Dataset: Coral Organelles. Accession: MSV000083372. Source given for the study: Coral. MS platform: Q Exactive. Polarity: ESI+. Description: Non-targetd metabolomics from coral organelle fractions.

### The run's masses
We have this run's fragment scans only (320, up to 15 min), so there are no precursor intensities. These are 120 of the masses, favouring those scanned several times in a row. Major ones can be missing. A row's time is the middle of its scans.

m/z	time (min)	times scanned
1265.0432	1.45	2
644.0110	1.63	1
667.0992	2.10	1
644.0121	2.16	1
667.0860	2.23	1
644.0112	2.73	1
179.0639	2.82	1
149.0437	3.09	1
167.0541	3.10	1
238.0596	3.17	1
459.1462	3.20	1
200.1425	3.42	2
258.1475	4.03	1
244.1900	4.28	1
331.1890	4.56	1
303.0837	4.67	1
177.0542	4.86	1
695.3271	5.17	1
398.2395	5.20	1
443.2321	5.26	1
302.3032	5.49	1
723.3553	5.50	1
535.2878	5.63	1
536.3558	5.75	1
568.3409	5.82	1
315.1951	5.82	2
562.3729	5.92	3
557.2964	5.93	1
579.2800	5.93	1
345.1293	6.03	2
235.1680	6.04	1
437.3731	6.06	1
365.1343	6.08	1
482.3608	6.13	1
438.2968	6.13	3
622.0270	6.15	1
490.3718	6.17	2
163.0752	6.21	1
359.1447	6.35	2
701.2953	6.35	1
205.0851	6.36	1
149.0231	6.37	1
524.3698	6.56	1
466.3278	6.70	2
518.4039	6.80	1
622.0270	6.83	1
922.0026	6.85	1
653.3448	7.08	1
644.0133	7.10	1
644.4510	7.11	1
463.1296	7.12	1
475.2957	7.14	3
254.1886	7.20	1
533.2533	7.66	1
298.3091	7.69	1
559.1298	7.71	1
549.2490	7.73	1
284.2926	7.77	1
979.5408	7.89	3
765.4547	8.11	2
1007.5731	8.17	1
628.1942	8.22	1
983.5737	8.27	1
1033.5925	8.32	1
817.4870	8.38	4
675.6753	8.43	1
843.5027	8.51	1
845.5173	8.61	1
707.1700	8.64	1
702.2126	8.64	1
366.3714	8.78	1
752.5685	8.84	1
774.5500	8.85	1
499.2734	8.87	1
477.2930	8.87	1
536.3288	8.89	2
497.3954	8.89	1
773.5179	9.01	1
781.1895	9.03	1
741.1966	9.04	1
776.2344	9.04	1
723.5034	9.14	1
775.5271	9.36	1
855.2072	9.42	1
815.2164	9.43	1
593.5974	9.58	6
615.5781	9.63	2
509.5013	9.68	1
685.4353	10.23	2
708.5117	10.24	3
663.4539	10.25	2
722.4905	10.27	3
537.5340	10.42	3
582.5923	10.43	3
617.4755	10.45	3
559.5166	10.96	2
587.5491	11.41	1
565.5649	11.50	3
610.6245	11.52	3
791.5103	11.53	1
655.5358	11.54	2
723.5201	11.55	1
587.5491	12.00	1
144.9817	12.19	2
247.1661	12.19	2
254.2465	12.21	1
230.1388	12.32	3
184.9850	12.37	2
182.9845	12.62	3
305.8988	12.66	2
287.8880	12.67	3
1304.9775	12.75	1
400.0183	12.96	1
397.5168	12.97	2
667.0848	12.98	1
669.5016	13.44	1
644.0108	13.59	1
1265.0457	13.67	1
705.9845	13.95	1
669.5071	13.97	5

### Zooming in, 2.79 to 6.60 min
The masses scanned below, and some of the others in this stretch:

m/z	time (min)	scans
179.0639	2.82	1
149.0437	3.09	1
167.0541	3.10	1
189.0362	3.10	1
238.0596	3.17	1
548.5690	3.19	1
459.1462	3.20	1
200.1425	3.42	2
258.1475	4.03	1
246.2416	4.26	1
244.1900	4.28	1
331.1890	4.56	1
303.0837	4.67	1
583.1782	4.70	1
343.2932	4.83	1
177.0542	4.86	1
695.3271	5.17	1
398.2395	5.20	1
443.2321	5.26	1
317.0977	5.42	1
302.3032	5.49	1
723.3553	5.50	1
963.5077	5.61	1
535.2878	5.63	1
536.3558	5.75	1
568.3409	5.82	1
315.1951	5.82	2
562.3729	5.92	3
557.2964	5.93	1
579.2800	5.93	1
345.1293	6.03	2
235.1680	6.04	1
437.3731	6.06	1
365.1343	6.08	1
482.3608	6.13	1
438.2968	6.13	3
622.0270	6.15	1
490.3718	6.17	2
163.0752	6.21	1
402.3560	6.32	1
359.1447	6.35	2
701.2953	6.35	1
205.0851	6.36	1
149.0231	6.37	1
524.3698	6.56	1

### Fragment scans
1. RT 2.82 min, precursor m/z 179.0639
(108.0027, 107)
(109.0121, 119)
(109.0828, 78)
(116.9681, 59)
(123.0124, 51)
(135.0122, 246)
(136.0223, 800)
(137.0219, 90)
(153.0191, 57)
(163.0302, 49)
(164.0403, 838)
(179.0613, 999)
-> Candidate ion formulas, none certain: C9H11N2S+ 0.87. Top candidate: [M+H]+ of C9H10N2S.

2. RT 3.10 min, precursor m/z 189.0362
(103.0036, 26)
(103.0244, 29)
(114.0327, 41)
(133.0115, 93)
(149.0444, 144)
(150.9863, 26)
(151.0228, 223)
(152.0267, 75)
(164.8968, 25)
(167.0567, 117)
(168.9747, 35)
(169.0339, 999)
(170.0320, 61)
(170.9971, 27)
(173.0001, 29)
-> Tentative composition C5H10NaO6+. Another ion of the same compound would help confirm this. Some main peaks are unassigned, so the spectrum may be mixed.

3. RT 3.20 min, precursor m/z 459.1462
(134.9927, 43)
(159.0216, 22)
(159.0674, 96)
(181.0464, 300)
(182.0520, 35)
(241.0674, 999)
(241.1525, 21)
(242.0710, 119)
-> Composition C18H28NaO12+; not identified further.

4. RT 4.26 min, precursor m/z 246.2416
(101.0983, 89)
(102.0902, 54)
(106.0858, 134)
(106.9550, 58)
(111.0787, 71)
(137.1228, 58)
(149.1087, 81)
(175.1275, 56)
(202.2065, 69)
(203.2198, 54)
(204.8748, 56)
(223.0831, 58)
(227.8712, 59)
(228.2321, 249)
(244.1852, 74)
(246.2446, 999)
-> Mass differences fit H2O to 228.2321. Small ions: 106.0858 C4H12NO2+.

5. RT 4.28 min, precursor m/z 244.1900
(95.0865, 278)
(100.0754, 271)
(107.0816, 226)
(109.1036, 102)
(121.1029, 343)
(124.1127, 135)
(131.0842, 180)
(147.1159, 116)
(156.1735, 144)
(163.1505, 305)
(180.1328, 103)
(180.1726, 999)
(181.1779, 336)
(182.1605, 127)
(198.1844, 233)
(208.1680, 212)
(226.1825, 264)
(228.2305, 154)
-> Tentative composition C13H26NO3+. A better scan would help confirm this.

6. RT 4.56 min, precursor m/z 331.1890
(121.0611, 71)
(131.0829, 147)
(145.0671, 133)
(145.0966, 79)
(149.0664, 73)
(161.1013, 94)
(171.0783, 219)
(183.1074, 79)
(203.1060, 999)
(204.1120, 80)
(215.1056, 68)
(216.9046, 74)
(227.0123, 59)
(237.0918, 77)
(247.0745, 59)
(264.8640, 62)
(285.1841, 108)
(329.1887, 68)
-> Ion C20H27O4+, likely [M+H]+ of C20H26O4; structure open. A better scan would help confirm this.
Peak formulas, by exact mass: 203.1060: C13H15O2+ (C7H12O2 lost) | 285.1841: C19H25O2+ (CH2O2 lost)

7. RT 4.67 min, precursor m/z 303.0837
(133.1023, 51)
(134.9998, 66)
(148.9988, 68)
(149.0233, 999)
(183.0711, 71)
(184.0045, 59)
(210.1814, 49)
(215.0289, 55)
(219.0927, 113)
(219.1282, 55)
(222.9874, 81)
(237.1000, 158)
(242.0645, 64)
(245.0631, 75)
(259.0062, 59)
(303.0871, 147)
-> Tentative composition C14H16NaO6+.
Peak formulas, by exact mass: 149.0233: C8H5O3+ (C6H11NaO3 lost) | 303.0871: precursor

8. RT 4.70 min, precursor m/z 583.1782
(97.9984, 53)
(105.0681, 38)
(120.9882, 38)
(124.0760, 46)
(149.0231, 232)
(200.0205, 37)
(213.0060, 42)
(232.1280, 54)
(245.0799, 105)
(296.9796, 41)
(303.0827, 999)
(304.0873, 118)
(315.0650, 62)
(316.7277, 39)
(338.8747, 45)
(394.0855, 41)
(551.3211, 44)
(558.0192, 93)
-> Composition C28H32NaO12+; not identified further.

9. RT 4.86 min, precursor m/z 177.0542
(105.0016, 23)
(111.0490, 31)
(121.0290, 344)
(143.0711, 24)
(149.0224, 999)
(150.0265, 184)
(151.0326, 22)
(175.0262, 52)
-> Tentative composition C10H9O3+. A better scan would help confirm this.

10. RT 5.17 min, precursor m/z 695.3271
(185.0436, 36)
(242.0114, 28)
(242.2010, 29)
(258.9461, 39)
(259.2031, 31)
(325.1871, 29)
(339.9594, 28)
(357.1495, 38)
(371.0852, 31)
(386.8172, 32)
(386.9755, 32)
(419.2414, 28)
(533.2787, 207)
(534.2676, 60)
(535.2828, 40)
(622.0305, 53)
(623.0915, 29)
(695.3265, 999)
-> Tentative composition C33H52NaO14+. A better scan would help confirm this.

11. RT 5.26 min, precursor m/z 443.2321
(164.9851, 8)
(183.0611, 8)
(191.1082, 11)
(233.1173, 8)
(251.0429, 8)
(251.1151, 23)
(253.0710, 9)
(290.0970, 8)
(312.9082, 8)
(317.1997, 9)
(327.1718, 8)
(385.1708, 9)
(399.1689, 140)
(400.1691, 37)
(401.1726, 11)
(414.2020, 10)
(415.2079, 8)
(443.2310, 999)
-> Tentative composition C28H31N2O3+.

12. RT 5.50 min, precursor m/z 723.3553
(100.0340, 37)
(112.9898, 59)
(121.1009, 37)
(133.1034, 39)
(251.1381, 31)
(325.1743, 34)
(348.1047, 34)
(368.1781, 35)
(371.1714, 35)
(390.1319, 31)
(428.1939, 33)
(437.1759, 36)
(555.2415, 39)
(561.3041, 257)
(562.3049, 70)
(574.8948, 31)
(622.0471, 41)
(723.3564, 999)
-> Tentative composition C35H56NaO14+. A better scan would help confirm this.

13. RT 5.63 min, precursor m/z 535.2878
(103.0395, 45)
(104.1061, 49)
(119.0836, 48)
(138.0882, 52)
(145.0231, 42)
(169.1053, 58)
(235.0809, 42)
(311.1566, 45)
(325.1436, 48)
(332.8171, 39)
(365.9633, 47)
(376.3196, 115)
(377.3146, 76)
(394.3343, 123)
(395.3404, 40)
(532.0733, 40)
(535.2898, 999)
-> Tentative composition C27H44NaO9+. A better scan would help confirm this.

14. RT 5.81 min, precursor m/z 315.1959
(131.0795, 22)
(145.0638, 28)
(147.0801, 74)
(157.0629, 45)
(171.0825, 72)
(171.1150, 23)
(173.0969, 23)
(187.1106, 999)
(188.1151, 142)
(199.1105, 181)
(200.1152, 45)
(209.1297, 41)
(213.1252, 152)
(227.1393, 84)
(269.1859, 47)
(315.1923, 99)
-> Tentative composition C20H27O3+. A better scan would help confirm this.

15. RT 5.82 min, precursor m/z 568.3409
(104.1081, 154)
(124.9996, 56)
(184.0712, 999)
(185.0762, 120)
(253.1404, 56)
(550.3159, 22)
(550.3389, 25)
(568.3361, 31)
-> Composition C30H51NO7P+; not identified further. A better scan would help confirm this.

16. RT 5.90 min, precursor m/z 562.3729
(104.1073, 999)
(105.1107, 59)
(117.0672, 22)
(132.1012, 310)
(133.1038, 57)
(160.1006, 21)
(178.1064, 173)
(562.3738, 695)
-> Tentatively LDGCC 22:6, CCC=CCC=CCC=CCC=CCC=CCC=CCCC(=O)OCC(O)COC(OCC[N+](C)(C)C)C(=O)[O-] or a related isomer (C32H51NO7, [M+H]+). A better scan would help confirm this.
Peak formulas, by exact mass: 104.1073: C5H14NO+ | 132.1012: C6H14NO2+ | 562.3738: precursor

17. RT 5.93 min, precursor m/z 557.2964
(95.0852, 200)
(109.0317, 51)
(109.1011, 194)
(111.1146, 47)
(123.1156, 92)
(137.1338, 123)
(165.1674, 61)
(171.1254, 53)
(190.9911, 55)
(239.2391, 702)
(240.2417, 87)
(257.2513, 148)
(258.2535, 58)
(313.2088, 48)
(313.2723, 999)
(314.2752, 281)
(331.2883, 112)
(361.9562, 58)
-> Small ions: 109.1011 C8H13+, 95.0852 C7H11+.

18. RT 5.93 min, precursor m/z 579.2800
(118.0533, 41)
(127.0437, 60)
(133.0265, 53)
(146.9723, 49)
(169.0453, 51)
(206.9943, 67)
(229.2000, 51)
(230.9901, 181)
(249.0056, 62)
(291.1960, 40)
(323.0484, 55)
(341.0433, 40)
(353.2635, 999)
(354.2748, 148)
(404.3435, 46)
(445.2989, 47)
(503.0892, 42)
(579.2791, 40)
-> Composition C25H48NaO11S+; not identified further. Another ion of the same compound would help confirm this.

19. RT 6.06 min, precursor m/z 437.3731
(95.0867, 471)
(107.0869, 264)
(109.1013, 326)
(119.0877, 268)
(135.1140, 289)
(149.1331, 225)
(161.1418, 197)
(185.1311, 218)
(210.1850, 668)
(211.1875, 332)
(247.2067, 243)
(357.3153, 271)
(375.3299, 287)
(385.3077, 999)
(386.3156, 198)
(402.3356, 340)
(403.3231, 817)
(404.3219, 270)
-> Mass differences fit H2O + NH3 to 402.3356. Small ions: 149.1331 C11H17+, 109.1013 C8H13+.

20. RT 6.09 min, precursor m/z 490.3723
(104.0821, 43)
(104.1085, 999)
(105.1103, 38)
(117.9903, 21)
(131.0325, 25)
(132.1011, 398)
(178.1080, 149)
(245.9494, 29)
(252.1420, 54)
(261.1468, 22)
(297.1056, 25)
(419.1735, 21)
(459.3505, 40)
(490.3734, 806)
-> Tentative composition C26H52NO7+. A better scan would help confirm this.

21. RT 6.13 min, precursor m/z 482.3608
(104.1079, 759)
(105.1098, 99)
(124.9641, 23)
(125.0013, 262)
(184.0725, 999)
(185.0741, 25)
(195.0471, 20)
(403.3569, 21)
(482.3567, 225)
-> Composition C24H53NO6P+; not identified further. A better scan would help confirm this.

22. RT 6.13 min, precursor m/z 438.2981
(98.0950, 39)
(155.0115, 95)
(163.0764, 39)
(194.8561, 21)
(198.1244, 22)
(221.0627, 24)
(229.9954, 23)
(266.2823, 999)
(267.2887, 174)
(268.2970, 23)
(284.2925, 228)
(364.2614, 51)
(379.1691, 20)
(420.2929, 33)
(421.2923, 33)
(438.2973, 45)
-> Tentative composition C21H45NO6P+. A better scan would help confirm this.

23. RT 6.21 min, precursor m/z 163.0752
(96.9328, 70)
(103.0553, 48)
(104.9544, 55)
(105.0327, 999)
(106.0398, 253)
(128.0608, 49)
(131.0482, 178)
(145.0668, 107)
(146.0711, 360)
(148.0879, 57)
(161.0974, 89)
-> Composition C10H11O2+; not identified further. A better scan would help confirm this.
Peak formulas, by exact mass: 105.0327: C7H5O+ (C3H6O lost)
Possible structures for C10H10O2 [M+H]+ (probability): 43% Allyl benzoate, C=CCOC(=O)c1ccccc1 | 16% Benzoylacetone, CC(=O)CC(=O)c1ccccc1 | 41% something else

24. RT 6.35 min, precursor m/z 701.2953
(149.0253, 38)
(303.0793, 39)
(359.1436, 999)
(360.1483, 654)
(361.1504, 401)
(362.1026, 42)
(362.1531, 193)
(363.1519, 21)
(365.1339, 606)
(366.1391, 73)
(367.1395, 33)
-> Candidate ion formulas, none certain: C39H40F3N4O5+ 0.59. Top candidate: [M+H]+ of C39H39F3N4O5.

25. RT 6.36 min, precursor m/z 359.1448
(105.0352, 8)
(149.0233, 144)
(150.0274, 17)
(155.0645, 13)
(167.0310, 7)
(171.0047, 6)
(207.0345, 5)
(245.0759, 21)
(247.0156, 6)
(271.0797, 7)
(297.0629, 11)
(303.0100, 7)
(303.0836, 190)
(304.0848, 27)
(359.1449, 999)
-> Candidate ion formulas, none certain: C15H23N2O8+ 0.20.

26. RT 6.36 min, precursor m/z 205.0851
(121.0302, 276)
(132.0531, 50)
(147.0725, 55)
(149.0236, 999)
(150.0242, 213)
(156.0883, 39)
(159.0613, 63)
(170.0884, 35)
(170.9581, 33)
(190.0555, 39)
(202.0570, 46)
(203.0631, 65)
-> Likely Monobutyl phthalate, CCCCOC(=O)c1ccccc1C(=O)O (C12H14O4, [M+H-H2O]+). Likely class: Benzene and substituted derivatives. A better scan would help confirm this.
Peak formulas, by exact mass: 149.0236: C8H5O3+ (piece *C(=O)c1ccccc1C(=O)O)
Possible structures for C12H14O4 [M+H-H2O]+ (probability): 71% Monobutyl phthalate, CCCCOC(=O)c1ccccc1C(=O)O | 29% something else

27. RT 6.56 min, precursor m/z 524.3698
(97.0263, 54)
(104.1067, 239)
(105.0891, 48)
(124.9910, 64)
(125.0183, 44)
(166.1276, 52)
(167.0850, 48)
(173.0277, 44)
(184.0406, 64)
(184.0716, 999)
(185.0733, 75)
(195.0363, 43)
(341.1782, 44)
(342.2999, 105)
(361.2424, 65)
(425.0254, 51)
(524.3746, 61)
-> Composition C26H55NO7P+; not identified further. A better scan would help confirm this.

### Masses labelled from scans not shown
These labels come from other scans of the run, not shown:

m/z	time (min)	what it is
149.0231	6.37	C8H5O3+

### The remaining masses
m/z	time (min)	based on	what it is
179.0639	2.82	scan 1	unknown
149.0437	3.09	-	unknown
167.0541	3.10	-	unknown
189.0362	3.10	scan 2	tentatively C5H10NaO6+ (the spectrum may be mixed)
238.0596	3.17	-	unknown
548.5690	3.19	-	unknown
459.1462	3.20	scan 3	probably C18H28NaO12+
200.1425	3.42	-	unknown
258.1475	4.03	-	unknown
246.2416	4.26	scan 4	unknown
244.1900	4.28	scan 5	tentatively C13H26NO3+
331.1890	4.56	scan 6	probably C20H26O4 [M+H]+
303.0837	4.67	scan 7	tentatively C14H16NaO6+
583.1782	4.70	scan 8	probably C28H32NaO12+
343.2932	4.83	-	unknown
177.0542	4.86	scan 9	tentatively C10H9O3+
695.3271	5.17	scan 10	tentatively C33H52NaO14+
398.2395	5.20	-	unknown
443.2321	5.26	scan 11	tentatively C28H31N2O3+
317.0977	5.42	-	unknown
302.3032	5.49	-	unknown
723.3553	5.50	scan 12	tentatively C35H56NaO14+
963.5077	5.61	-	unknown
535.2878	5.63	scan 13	tentatively C27H44NaO9+
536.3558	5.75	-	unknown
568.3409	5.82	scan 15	probably C30H51NO7P+
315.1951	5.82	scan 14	tentatively C20H27O3+
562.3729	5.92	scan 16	tentatively LDGCC 22:6 or an isomer, C32H51NO7 [M+H]+
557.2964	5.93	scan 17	unknown
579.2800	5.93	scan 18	probably C25H48NaO11S+
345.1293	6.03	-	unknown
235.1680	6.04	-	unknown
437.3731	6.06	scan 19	unknown
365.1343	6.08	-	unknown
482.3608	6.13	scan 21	probably C24H53NO6P+
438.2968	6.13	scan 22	tentatively C21H45NO6P+
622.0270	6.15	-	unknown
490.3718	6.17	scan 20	tentatively C26H52NO7+
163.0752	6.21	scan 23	probably C10H11O2+
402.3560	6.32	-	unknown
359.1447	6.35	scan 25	unknown
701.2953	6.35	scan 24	unknown
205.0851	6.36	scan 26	likely Monobutyl phthalate, C12H14O4 [M+H-H2O]+, usually a lab contaminant
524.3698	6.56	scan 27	probably C26H55NO7P+